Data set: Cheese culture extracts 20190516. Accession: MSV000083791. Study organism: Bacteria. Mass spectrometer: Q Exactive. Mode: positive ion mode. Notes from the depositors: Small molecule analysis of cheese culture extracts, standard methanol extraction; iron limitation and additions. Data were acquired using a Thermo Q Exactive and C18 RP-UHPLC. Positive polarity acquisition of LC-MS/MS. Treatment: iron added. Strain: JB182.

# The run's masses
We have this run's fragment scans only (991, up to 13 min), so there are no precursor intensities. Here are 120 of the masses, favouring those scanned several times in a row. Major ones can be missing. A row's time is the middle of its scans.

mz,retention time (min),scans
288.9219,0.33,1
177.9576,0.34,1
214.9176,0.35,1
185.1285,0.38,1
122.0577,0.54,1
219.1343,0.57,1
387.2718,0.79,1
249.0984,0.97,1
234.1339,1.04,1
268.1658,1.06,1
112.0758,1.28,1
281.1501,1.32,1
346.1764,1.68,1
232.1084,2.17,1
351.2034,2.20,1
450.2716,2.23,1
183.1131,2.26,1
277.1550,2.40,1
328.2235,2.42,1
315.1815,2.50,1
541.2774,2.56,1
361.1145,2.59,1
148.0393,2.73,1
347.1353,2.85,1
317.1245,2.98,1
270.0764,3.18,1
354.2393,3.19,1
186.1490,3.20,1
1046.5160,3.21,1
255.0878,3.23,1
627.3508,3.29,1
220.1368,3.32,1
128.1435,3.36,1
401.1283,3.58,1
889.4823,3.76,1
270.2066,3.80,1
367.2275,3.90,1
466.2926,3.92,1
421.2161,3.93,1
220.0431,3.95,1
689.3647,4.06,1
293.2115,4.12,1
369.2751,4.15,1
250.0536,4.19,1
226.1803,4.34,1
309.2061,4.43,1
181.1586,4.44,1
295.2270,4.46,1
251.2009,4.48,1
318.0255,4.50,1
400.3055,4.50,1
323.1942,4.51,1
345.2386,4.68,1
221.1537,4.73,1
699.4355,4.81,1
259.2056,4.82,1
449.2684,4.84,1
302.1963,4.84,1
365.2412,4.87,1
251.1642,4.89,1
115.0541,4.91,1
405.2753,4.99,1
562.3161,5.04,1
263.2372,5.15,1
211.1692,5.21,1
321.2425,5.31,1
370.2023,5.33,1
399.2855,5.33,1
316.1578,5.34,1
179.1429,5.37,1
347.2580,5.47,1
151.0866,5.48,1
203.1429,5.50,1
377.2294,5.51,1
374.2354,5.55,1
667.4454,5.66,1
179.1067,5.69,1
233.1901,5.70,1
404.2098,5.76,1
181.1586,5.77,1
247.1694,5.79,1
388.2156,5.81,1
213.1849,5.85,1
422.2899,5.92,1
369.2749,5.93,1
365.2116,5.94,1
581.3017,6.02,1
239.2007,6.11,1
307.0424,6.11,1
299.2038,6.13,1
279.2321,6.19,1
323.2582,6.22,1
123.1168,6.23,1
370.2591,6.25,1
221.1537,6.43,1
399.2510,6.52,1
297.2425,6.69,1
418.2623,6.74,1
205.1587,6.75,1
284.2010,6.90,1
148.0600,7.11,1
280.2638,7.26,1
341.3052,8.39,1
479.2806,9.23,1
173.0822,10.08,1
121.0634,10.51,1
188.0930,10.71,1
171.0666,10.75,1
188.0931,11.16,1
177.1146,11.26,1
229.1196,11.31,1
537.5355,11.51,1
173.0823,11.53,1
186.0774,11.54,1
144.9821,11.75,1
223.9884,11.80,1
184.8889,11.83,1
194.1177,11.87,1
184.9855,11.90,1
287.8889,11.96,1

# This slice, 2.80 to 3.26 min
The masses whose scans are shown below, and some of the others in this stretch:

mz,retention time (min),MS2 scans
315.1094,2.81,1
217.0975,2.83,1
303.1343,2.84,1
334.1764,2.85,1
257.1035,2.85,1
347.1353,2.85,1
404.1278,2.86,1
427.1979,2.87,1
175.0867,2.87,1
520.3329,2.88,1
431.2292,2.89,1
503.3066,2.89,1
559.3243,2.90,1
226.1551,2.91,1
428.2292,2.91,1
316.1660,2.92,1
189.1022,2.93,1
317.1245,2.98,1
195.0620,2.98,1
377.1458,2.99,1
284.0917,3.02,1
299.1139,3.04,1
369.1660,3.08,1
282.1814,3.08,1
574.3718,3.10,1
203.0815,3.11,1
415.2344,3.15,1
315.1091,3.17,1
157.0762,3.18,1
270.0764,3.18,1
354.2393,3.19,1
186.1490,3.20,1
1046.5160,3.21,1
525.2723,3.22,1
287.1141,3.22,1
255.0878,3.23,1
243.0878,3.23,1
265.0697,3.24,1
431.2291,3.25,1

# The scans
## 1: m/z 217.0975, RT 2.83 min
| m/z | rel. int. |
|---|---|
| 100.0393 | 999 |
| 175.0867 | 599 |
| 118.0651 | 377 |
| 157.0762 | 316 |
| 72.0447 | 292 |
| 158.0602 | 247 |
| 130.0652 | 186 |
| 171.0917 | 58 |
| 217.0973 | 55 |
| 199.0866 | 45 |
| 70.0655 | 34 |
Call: Tentatively N-Acetyl-beta-oxotryptamine, CC(=O)NCC(=O)c1c[nH]c2ccccc12 (C12H12N2O2, [M+H]+). (p = 0.70). Likely class: Indoles and derivatives.
Structure candidates for C12H12N2O2 [M+H]+, most likely first:
- N-Acetyl-beta-oxotryptamine, CC(=O)NCC(=O)c1c[nH]c2ccccc12 (70%)
- N-[(1S)-1-(1H-indol-3-yl)-2-oxoethyl]acetamide, CC(=O)NC(C=O)c1c[nH]c2ccccc12 (4%)
- other (26%)
Assigned peaks:
- m/z 72.0447 C3H6NO+
- m/z 100.0393 C4H6NO2+
- m/z 118.0651 C8H8N+ (C4H5NO2 lost)
- m/z 130.0652 C9H8N+ (C3H5NO2 lost)
- m/z 157.0762 C10H9N2+ (C2H4O2 lost)
- m/z 158.0602 C10H8NO+ (C2H5NO lost)
- m/z 171.0917 C11H11N2+ (CH2O2 lost)
- m/z 175.0867 C10H11N2O+ (C2H2O lost)
- m/z 199.0866 C12H11N2O+ (H2O lost)
- m/z 217.0973 C12H13N2O2+ precursor

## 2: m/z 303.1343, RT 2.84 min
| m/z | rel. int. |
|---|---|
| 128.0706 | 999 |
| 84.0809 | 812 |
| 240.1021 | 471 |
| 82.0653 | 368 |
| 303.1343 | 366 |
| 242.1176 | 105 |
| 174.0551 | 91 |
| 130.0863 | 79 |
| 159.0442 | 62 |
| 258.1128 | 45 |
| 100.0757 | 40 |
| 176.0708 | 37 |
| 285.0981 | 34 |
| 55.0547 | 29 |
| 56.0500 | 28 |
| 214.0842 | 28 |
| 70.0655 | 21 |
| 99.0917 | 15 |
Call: Ion formula C16H19N2O4+; adduct and structure open. (p = 0.98).
Structure candidates for C16H18N2O4 [M+H]+, most likely first:
- 2-amino-6-[(1,4-dioxonaphthalen-2-yl)amino]hexanoic acid, NC(CCCCNC1=CC(=O)c2ccccc2C1=O)C(=O)O (22%)
- 6-amino-2-[(1,4-dioxonaphthalen-2-yl)amino]hexanoic acid, NCCCCC(NC1=CC(=O)c2ccccc2C1=O)C(=O)O (12%)
- NC(CCCCNC1=CC(=O)C(=O)c2ccccc21)C(=O)O (in silico) (6%)
- other (60%)
Assigned peaks:
- m/z 82.0653 C5H8N+
- m/z 84.0809 C5H10N+
- m/z 128.0706 C6H10NO2+
- m/z 130.0863 C6H12NO2+
- m/z 159.0442 C10H7O2+
- m/z 174.0551 C10H8NO2+
- m/z 240.1021 C15H14NO2+ (CH5NO2 lost)
- m/z 242.1176 C15H16NO2+ (CH3NO2 lost)
- m/z 258.1128 C15H16NO3+ (CH3NO lost)
- m/z 303.1343 C16H19N2O4+ precursor

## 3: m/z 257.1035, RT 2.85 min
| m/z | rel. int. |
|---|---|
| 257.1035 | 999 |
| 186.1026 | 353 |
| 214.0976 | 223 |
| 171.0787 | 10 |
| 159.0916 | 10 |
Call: Likely Lumiflavin, Cc1cc2nc3c(O)nc(=O)nc-3n(C)c2cc1C (C13H12N4O2, [M+H]+). (p = 0.82). Likely class: Pteridines and derivatives.
Structure candidates for C13H12N4O2 [M+H]+, most likely first:
- Lumiflavin, Cc1cc2nc3c(O)nc(=O)nc-3n(C)c2cc1C (82%)
- other (18%)
Assigned peaks:
- m/z 186.1026 C11H12N3+ (C2HNO2 lost)
- m/z 214.0976 C12H12N3O+ (HNCO lost)
- m/z 257.1035 C13H13N4O2+ precursor

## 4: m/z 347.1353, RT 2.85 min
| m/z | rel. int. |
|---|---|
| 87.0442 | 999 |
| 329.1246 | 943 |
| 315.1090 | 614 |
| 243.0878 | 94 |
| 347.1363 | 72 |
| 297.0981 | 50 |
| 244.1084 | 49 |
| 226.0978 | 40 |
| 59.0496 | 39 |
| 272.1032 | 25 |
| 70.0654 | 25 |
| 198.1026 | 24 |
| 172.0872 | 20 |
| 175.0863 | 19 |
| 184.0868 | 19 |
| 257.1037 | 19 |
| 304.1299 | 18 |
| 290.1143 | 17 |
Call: Likely formula C16H18N4O5 ([M+H]+, ion C16H19N4O5+). (p = 0.90).
Assigned peaks:
- m/z 87.0442 C4H7O2+
- m/z 226.0978 C13H12N3O+
- m/z 243.0878 C12H11N4O2+
- m/z 244.1084 C13H14N3O2+
- m/z 297.0981 C15H13N4O3+
- m/z 315.1090 C15H15N4O4+ (CH4O lost)
- m/z 329.1246 C16H17N4O4+ (H2O lost)
- m/z 347.1363 C16H19N4O5+ precursor

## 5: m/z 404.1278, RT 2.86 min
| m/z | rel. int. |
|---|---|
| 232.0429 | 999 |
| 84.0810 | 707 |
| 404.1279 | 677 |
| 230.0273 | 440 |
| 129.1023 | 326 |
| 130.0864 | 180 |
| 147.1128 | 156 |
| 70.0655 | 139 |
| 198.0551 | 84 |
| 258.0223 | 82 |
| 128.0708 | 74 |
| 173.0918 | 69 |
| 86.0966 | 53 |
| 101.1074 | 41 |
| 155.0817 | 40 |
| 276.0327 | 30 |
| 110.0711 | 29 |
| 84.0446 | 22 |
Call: Ion C19H22N3O5S+; neutral C19H21N3O5S, RDBE 11; structure open.
Assigned peaks:
- m/z 70.0655 C4H8N+
- m/z 84.0810 C5H10N+
- m/z 86.0966 C5H12N+
- m/z 101.1074 C5H13N2+
- m/z 128.0708 C6H10NO2+
- m/z 129.1023 C6H13N2O+
- m/z 130.0864 C6H12NO2+
- m/z 147.1128 C6H15N2O2+
- m/z 155.0817 C7H11N2O2+
- m/z 173.0918 C7H13N2O3+
- m/z 230.0273 C12H8NO2S+
- m/z 232.0429 C12H10NO2S+
- m/z 258.0223 C13H8NO3S+
- m/z 404.1279 C19H22N3O5S+ precursor

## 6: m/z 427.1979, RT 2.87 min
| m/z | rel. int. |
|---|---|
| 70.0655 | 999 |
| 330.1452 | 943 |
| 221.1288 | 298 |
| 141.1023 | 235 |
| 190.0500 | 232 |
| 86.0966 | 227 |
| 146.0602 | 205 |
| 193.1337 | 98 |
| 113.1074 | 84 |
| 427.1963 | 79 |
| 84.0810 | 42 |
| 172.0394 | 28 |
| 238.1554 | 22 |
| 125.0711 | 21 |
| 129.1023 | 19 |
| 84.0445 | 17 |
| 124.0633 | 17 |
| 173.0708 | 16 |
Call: Likely formula C22H26N4O5 ([M+H]+, ion C22H27N4O5+). (p = 0.71).
Assigned peaks:
- m/z 70.0655 C4H8N+
- m/z 84.0810 C5H10N+
- m/z 86.0966 C5H12N+
- m/z 113.1074 C6H13N2+
- m/z 141.1023 C7H13N2O+
- m/z 146.0602 C9H8NO+
- m/z 190.0500 C10H8NO3+
- m/z 193.1337 C11H17N2O+
- m/z 221.1288 C12H17N2O2+
- m/z 330.1452 C17H20N3O4+ (C5H7NO lost)
- m/z 427.1963 C22H27N4O5+ precursor

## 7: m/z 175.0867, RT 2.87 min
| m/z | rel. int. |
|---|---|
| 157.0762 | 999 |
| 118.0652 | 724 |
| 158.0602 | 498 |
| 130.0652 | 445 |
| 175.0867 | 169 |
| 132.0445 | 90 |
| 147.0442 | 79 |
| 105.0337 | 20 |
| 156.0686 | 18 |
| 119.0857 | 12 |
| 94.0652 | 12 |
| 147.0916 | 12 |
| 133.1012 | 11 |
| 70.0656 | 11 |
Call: Ion formula C10H11N2O+; adduct and structure open. May be an in-source fragment. (p = 1.00).
Assigned peaks:
- m/z 118.0652 C8H8N+ (C2H3NO lost)
- m/z 130.0652 C9H8N+ (CH3NO lost)
- m/z 132.0445 C8H6NO+ (C2H5N lost)
- m/z 157.0762 C10H9N2+ (H2O lost)
- m/z 158.0602 C10H8NO+ (NH3 lost)
- m/z 175.0867 C10H11N2O+ precursor

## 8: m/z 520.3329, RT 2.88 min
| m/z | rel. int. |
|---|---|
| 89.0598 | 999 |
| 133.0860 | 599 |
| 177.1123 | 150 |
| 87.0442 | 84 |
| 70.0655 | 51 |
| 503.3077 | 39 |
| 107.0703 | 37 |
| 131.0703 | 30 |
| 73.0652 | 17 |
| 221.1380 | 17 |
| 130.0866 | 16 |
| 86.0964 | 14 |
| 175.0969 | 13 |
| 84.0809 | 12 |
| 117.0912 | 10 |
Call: Ion formula C22H50NO12+; adduct and structure open. (p = 0.98). Likely class: Organooxygen compounds.
Assigned peaks:
- m/z 87.0442 C4H7O2+
- m/z 89.0598 C4H9O2+
- m/z 133.0860 C6H13O3+
- m/z 177.1123 C8H17O4+

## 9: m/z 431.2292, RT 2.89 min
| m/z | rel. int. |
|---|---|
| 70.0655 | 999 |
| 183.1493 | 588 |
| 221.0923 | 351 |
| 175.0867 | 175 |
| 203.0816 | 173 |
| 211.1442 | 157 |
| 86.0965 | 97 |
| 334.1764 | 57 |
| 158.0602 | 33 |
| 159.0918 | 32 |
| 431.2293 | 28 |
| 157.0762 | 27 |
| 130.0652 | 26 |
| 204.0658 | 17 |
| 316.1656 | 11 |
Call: Likely formula C22H30N4O5 ([M+H]+, ion C22H31N4O5+). (p = 0.99). Likely class: Carboxylic acids and derivatives.
Assigned peaks:
- m/z 70.0655 C4H8N+
- m/z 86.0965 C5H12N+
- m/z 175.0867 C10H11N2O+
- m/z 183.1493 C10H19N2O+
- m/z 203.0816 C11H11N2O2+
- m/z 211.1442 C11H19N2O2+
- m/z 221.0923 C11H13N2O3+
- m/z 334.1764 C17H24N3O4+ (C5H7NO lost)
- m/z 431.2293 C22H31N4O5+ precursor

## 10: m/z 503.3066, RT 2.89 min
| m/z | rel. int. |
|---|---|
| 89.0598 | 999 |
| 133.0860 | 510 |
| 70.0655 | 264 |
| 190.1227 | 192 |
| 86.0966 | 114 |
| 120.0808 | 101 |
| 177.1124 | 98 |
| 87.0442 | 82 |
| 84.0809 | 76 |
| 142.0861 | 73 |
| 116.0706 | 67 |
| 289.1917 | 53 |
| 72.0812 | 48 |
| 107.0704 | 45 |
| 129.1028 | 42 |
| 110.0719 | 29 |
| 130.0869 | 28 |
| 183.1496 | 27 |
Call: Small ions: 142.0861 C7H12NO2+, 133.0860 C6H13O3+, 120.0808 C8H10N+, 116.0706 C5H10NO2+, 89.0598 C4H9O2+, 87.0442 C4H7O2+, 86.0966 C5H12N+, 84.0809 C5H10N+, 70.0655 C4H8N+. Possible markers: 133.0860 (polyethylene glycol unit), 89.0598 (polyethylene glycol unit), 70.0655 (proline immonium).

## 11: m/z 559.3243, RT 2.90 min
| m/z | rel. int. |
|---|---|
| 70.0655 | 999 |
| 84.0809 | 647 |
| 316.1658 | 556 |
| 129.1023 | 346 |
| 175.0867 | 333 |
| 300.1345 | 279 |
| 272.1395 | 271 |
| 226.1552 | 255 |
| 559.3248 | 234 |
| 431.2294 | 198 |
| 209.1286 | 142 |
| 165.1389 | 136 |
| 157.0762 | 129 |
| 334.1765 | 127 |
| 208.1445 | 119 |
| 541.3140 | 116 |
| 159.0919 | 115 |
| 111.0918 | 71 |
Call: Tentative composition C28H43N6O6+. (p = 0.69).
Assigned peaks:
- m/z 70.0655 C4H8N+
- m/z 84.0809 C5H10N+
- m/z 111.0918 C6H11N2+
- m/z 129.1023 C6H13N2O+
- m/z 157.0762 C10H9N2+
- m/z 159.0919 C10H11N2+
- m/z 165.1389 C10H17N2+
- m/z 175.0867 C10H11N2O+
- m/z 208.1445 C11H18N3O+
- m/z 209.1286 C11H17N2O2+
- m/z 226.1552 C11H20N3O2+
- m/z 272.1395 C15H18N3O2+
- m/z 300.1345 C16H18N3O3+
- m/z 316.1658 C17H22N3O3+
- m/z 334.1765 C17H24N3O4+
- m/z 431.2294 C22H31N4O5+
- m/z 541.3140 C28H41N6O5+ (H2O lost)
- m/z 559.3248 C28H43N6O6+ precursor

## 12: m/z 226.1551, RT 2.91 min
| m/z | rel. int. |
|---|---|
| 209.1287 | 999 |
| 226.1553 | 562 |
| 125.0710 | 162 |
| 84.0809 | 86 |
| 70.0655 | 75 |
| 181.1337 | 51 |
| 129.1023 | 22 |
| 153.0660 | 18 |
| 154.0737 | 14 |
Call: Ion formula C11H20N3O2+; adduct and structure open. (p = 0.99). Likely class: Carboxylic acids and derivatives.
Assigned peaks:
- m/z 70.0655 C4H8N+
- m/z 84.0809 C5H10N+
- m/z 125.0710 C6H9N2O+
- m/z 181.1337 C10H17N2O+ (CH3NO lost)
- m/z 209.1287 C11H17N2O2+ (NH3 lost)
- m/z 226.1553 C11H20N3O2+ precursor

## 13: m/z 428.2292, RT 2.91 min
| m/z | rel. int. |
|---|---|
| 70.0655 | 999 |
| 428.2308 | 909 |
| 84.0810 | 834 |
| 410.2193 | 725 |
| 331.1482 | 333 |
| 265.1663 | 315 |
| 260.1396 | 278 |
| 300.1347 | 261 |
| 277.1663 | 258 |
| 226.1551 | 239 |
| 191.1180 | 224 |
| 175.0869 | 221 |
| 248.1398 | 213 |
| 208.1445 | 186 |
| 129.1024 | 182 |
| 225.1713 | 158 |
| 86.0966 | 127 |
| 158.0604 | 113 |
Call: Ion formula C22H30N5O4+; adduct and structure open. (p = 0.98).
Assigned peaks:
- m/z 70.0655 C4H8N+
- m/z 84.0810 C5H10N+
- m/z 86.0966 C5H12N+
- m/z 129.1024 C6H13N2O+
- m/z 158.0604 C10H8NO+
- m/z 175.0869 C10H11N2O+
- m/z 191.1180 C11H15N2O+
- m/z 208.1445 C11H18N3O+
- m/z 225.1713 C11H21N4O+
- m/z 226.1551 C11H20N3O2+
- m/z 248.1398 C13H18N3O2+
- m/z 260.1396 C14H18N3O2+
- m/z 265.1663 C13H21N4O2+
- m/z 277.1663 C14H21N4O2+
- m/z 300.1347 C16H18N3O3+
- m/z 410.2193 C22H28N5O3+ (H2O lost)
- m/z 428.2308 C22H30N5O4+ precursor

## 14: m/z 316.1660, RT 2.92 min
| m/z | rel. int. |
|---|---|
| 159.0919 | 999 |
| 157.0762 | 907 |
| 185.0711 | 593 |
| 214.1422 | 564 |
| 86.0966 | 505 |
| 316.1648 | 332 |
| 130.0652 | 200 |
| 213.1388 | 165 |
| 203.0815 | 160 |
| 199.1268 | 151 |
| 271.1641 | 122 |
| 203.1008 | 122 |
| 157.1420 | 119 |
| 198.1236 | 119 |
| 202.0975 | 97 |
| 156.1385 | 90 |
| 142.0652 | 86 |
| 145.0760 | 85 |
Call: Ion formula C17H22N3O3+; adduct and structure open. (p = 0.96). Likely class: Carboxylic acids and derivatives. This scan alone may not settle the call.
Assigned peaks:
- m/z 86.0966 C5H12N+
- m/z 130.0652 C9H8N+
- m/z 142.0652 C10H8N+
- m/z 145.0760 C9H9N2+
- m/z 156.1385 C9H18NO+
- m/z 157.0762 C10H9N2+
- m/z 159.0919 C10H11N2+
- m/z 185.0711 C11H9N2O+
- m/z 198.1236 C9H16N3O2+
- m/z 202.0975 C11H12N3O+
- m/z 203.0815 C11H11N2O2+
- m/z 213.1388 C14H17N2+
- m/z 316.1648 C17H22N3O3+ precursor

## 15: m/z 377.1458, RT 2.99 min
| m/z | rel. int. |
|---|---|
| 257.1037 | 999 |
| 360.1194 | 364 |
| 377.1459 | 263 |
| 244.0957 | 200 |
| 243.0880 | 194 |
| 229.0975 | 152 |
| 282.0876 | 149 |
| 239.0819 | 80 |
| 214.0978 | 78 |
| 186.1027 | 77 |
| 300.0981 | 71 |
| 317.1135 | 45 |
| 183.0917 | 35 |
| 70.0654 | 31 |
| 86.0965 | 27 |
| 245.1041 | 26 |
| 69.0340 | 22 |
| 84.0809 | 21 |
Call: Likely Riboflavin, Cc1cc2nc3c(=O)[nH]c(=O)nc-3n(CC(O)C(O)C(O)CO)c2cc1C (C17H20N4O6, [M+H]+). (p = 0.80). Likely class: Pteridines and derivatives.
Structure candidates for C17H20N4O6 [M+H]+, most likely first:
- Riboflavin, Cc1cc2nc3c(=O)[nH]c(=O)nc-3n(CC(O)C(O)C(O)CO)c2cc1C (80%)
- other (20%)
Assigned peaks:
- m/z 186.1027 C11H12N3+
- m/z 214.0978 C12H12N3O+
- m/z 229.0975 C13H13N2O2+
- m/z 239.0819 C14H11N2O2+
- m/z 243.0880 C12H11N4O2+ from *n1c2nc(=O)[nH]c(=O)c-2nc2cc(C)c(C)cc21
- m/z 244.0957 C12H12N4O2+•
- m/z 257.1037 C13H13N4O2+ from *Cn1c2nc(=O)[nH]c(=O)c-2nc2cc(C)c(C)cc21
- m/z 282.0876 C15H12N3O3+
- m/z 300.0981 C15H14N3O4+ (C2H7NO2 lost)
- m/z 317.1135 C16H17N2O5+ (CH4N2O lost)
- m/z 360.1194 C17H18N3O6+ (NH3 lost)
- m/z 377.1459 C17H21N4O6+ precursor

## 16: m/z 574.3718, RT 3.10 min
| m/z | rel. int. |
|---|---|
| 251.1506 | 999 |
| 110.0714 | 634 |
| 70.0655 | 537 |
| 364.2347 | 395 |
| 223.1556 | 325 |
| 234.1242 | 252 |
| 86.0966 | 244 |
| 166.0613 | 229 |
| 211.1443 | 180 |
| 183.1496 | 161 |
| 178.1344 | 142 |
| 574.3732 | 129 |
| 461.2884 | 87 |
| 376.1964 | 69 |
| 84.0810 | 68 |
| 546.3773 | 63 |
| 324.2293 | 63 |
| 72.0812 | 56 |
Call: Likely formula C29H47N7O5 ([M+H]+, ion C29H48N7O5+). (p = 0.89). Likely class: Carboxylic acids and derivatives.
Assigned peaks:
- m/z 70.0655 C4H8N+
- m/z 72.0812 C4H10N+
- m/z 84.0810 C5H10N+
- m/z 86.0966 C5H12N+
- m/z 110.0714 C5H8N3+
- m/z 166.0613 C7H8N3O2+
- m/z 178.1344 C10H16N3+
- m/z 183.1496 C10H19N2O+
- m/z 211.1443 C11H19N2O2+
- m/z 223.1556 C11H19N4O+
- m/z 234.1242 C12H16N3O2+
- m/z 251.1506 C12H19N4O2+
- m/z 324.2293 C17H30N3O3+
- m/z 364.2347 C18H30N5O3+
- m/z 461.2884 C23H37N6O4+
- m/z 546.3773 C28H48N7O4+ (CO lost)
- m/z 574.3732 C29H48N7O5+ precursor

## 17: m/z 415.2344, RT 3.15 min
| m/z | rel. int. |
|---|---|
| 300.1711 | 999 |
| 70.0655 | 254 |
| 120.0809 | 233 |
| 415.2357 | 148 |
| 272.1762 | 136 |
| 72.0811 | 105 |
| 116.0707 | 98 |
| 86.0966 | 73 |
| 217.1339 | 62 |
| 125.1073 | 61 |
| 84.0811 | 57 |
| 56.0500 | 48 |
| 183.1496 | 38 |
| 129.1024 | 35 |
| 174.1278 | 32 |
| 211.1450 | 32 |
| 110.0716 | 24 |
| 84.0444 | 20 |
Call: Likely formula C22H30N4O4 ([M+H]+, ion C22H31N4O4+). This scan alone may not settle the call. (p = 0.85).
Structure candidates for C22H30N4O4 [M+H]+, most likely first:
- CC(C)CC(NC(=O)C1CCCN1)C(=O)NC(Cc1c[nH]c2ccccc12)C(=O)O (19%)
- CCC(C)C(NC(=O)C1CCCN1)C(=O)NC(Cc1c[nH]c2ccccc12)C(=O)O (8%)
- other (73%)
Assigned peaks:
- m/z 56.0500 C3H6N+
- m/z 70.0655 C4H8N+
- m/z 72.0811 C4H10N+
- m/z 84.0811 C5H10N+
- m/z 86.0966 C5H12N+
- m/z 116.0707 C5H10NO2+
- m/z 120.0809 C8H10N+
- m/z 125.1073 C7H13N2+
- m/z 217.1339 C13H17N2O+
- m/z 272.1762 C16H22N3O+
- m/z 300.1711 C17H22N3O2+
- m/z 415.2357 C22H31N4O4+ precursor

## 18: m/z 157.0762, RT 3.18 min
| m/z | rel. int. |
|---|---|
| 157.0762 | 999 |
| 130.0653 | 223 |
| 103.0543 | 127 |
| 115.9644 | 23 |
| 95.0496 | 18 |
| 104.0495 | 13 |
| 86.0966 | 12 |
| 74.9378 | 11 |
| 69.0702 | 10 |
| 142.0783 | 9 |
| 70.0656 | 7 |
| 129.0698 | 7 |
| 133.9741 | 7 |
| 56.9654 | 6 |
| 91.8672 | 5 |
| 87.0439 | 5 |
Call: Ion formula C10H9N2+; adduct and structure open. (p = 1.00).
Assigned peaks:
- m/z 103.0543 C8H7+ (C2H2N2 lost)
- m/z 104.0495 C7H6N+ (C3H3N lost)
- m/z 130.0653 C9H8N+ (HCN lost)
- m/z 157.0762 C10H9N2+ precursor

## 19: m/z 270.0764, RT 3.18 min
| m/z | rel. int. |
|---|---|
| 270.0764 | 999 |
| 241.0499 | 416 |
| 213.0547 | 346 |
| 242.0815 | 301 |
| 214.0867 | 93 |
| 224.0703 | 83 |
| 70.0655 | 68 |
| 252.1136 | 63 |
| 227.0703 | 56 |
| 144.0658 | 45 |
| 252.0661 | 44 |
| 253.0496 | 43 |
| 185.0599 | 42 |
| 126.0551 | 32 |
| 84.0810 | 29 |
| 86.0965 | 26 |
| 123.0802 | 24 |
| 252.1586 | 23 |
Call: Ion formula C15H12NO4+; adduct and structure open. (p = 0.99).
Assigned peaks:
- m/z 185.0599 C12H9O2+ (C3H3NO2 lost)
- m/z 213.0547 C13H9O3+ (C2H3NO lost)
- m/z 214.0867 C13H12NO2+ (C2O2 lost)
- m/z 224.0703 C14H10NO2+ (CH2O2 lost)
- m/z 227.0703 C14H11O3+ (HNCO lost)
- m/z 241.0499 C14H9O4+ (CH3N lost)
- m/z 242.0815 C14H12NO3+ (CO lost)
- m/z 252.0661 C15H10NO3+ (H2O lost)
- m/z 253.0496 C15H9O4+ (NH3 lost)
- m/z 270.0764 C15H12NO4+ precursor

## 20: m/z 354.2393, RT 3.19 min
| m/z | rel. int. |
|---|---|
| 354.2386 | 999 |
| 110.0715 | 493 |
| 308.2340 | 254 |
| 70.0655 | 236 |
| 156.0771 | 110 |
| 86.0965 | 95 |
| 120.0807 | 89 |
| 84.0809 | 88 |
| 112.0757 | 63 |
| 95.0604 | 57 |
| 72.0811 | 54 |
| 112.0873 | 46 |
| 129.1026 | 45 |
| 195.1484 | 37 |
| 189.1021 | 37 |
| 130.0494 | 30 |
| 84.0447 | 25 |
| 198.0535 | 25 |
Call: Level 3: related to the [M+H]+ ion of a known compound, CCCCCCCCC(=O)NC(Cc1c[nH]cn1)C(=O)O, with +C3H6O (+58.0419 Da). Likely C18H31N3O4, observed as [M+H]+. The link is tentative.
Assigned peaks:
- m/z 70.0655 C4H8N+
- m/z 72.0811 C4H10N+
- m/z 84.0447 C4H6NO+
- m/z 84.0809 C5H10N+
- m/z 86.0965 C5H12N+
- m/z 95.0604 C5H7N2+
- m/z 110.0715 C5H8N3+
- m/z 112.0873 C5H10N3+
- m/z 120.0807 C8H10N+
- m/z 129.1026 C6H13N2O+
- m/z 156.0771 C6H10N3O2+
- m/z 308.2340 C17H30N3O2+ (CH2O2 lost)
- m/z 354.2386 C18H32N3O4+ precursor

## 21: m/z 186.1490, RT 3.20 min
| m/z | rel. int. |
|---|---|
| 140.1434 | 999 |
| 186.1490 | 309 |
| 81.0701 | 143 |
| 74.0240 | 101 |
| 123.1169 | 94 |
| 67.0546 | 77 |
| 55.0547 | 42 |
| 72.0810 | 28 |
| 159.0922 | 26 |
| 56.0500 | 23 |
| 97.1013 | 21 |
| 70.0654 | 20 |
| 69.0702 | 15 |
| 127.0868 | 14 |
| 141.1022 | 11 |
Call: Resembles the [M+H-H2O]+ spectrum of 2-amino-3-hydroxynonanoic acid (CCCCCCC(O)C(N)C(=O)O, m/z 172.1332); the precursor differs by +CH2. Ion formula C10H20NO2+. Probably one more CH2 (methylated form or homolog); the site is not known. The formula is firmer than the structure.
Assigned peaks:
- m/z 55.0547 C4H7+
- m/z 56.0500 C3H6N+
- m/z 67.0546 C5H7+
- m/z 69.0702 C5H9+
- m/z 70.0654 C4H8N+
- m/z 72.0810 C4H10N+
- m/z 74.0240 C2H4NO2+
- m/z 81.0701 C6H9+
- m/z 97.1013 C7H13+ (C3H7NO2 lost)
- m/z 123.1169 C9H15+ (CH5NO2 lost)
- m/z 140.1434 C9H18N+ (CH2O2 lost)
- m/z 186.1490 C10H20NO2+ precursor

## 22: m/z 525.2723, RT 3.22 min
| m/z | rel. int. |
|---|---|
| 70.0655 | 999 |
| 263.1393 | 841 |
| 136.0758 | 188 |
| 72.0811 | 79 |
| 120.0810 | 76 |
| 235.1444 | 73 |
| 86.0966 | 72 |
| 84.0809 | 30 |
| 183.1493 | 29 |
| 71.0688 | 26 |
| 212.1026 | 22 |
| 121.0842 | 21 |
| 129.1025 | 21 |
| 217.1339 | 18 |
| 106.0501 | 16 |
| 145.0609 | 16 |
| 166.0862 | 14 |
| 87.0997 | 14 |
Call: Ion formula C28H37N4O6+; adduct and structure open. (p = 0.99). Likely class: Carboxylic acids and derivatives.
Assigned peaks:
- m/z 70.0655 C4H8N+
- m/z 72.0811 C4H10N+
- m/z 86.0966 C5H12N+
- m/z 120.0810 C8H10N+
- m/z 136.0758 C8H10NO+
- m/z 235.1444 C13H19N2O2+
- m/z 263.1393 C14H19N2O3+

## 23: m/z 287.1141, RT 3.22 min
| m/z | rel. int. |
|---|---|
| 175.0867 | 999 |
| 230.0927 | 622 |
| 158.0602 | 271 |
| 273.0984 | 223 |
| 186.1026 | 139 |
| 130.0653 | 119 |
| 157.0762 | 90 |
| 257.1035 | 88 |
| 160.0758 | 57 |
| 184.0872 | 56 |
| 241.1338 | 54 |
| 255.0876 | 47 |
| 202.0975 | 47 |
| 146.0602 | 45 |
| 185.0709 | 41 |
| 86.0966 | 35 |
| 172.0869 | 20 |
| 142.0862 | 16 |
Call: Likely formula C14H14N4O3 ([M+H]+, ion C14H15N4O3+). (p = 0.94). Likely class: Pteridines and derivatives.
Structure candidates for C14H14N4O3 [M+H]+, most likely first:
- 10-(methoxymethyl)-7,8-dimethylbenzo[g]pteridine-2,4-dione, COCn1c2nc(=O)[nH]c(=O)c-2nc2cc(C)c(C)cc21 (32%)
- 10-(2-hydroxyethyl)-7,8-dimethylbenzo[g]pteridine-2,4-dione, Cc1cc2nc3c(=O)[nH]c(=O)nc-3n(CCO)c2cc1C (8%)
- COCn1c(=O)nc(O)c2nc3cc(C)c(C)cc3nc21 (in silico) (4%)
- Cc1cc2c(cc1C)[n+]([O-])c1c(=O)n(C)c(=O)nc-1n2C (3%)
- other (53%)
Assigned peaks:
- m/z 130.0653 C9H8N+
- m/z 146.0602 C9H8NO+
- m/z 157.0762 C10H9N2+
- m/z 158.0602 C10H8NO+
- m/z 160.0758 C10H10NO+
- m/z 175.0867 C10H11N2O+
- m/z 184.0872 C11H10N3+
- m/z 185.0709 C11H9N2O+
- m/z 186.1026 C11H12N3+
- m/z 202.0975 C11H12N3O+ (C3H3NO2 lost)
- m/z 230.0927 C12H12N3O2+ (C2H3NO lost)
- m/z 255.0876 C13H11N4O2+ (CH4O lost)
- m/z 257.1035 C13H13N4O2+ (CH2O lost)
- m/z 273.0984 C13H13N4O3+ (CH2 lost)

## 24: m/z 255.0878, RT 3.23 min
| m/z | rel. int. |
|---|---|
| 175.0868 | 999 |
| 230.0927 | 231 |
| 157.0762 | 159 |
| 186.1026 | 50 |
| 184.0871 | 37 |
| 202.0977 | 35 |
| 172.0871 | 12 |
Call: Small ions: 157.0762 C10H9N2+. Tentative formulas, best first: C13H11N4O2+ 0.85. If right, neutral C13H10N4O2, [M+H]+.

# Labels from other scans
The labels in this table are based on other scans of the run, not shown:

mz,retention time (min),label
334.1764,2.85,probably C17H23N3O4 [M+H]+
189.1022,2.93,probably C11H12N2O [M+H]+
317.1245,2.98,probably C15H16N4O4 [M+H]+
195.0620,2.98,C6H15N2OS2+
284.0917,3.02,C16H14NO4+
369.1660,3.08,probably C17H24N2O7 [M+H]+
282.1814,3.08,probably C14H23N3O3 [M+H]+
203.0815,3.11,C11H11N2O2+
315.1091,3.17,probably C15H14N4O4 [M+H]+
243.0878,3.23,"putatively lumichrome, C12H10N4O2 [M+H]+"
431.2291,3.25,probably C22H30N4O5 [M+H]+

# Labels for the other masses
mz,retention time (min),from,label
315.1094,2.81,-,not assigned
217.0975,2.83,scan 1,"tentatively N-Acetyl-beta-oxotryptamine, C12H12N2O2 [M+H]+"
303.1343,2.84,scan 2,C16H19N2O4+
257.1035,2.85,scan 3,"likely Lumiflavin, C13H12N4O2 [M+H]+"
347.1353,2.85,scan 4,probably C16H18N4O5 [M+H]+
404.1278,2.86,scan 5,C19H22N3O5S+
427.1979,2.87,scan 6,probably C22H26N4O5 [M+H]+
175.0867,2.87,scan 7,C10H11N2O+
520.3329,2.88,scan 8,C22H50NO12+
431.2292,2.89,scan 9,probably C22H30N4O5 [M+H]+
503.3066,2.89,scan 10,not assigned
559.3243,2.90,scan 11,tentatively C28H43N6O6+
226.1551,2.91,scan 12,C11H20N3O2+
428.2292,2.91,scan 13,C22H30N5O4+
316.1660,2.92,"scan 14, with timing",probably [M+H-H2O]+ of the molecule that gives 334.1764 (C17H23N3O4)
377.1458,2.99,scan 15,"likely Riboflavin, C17H20N4O6 [M+H]+"
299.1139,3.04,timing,probably [M+H-H2O]+ of the molecule that gives 317.1245 (C15H16N4O4)
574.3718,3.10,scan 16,probably C29H47N7O5 [M+H]+
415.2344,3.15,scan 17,probably C22H30N4O4 [M+H]+
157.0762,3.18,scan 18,C10H9N2+
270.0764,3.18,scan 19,C15H12NO4+
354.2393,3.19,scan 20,probably C18H31N3O4 [M+H]+
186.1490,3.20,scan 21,C10H20NO2+
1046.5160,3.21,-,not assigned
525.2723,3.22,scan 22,C28H37N4O6+
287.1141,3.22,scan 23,probably C14H14N4O3 [M+H]+
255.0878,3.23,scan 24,not assigned
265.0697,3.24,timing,probably [M+Na]+ of the molecule that gives 243.0878 (putatively lumichrome)

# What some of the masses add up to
- At 2.85 min, 2 masses probably come from one molecule, C17H23N3O4: 334.1764 [M+H]+ and 316.1660 [M+H-H2O]+.
- At 2.98 min, 2 masses probably come from one molecule, C15H16N4O4: 317.1245 [M+H]+ and 299.1139 [M+H-H2O]+.
- At 3.23 min, 2 masses probably come from one molecule, putatively lumichrome (C12H10N4O2): 243.0878 [M+H]+ and 265.0697 [M+Na]+.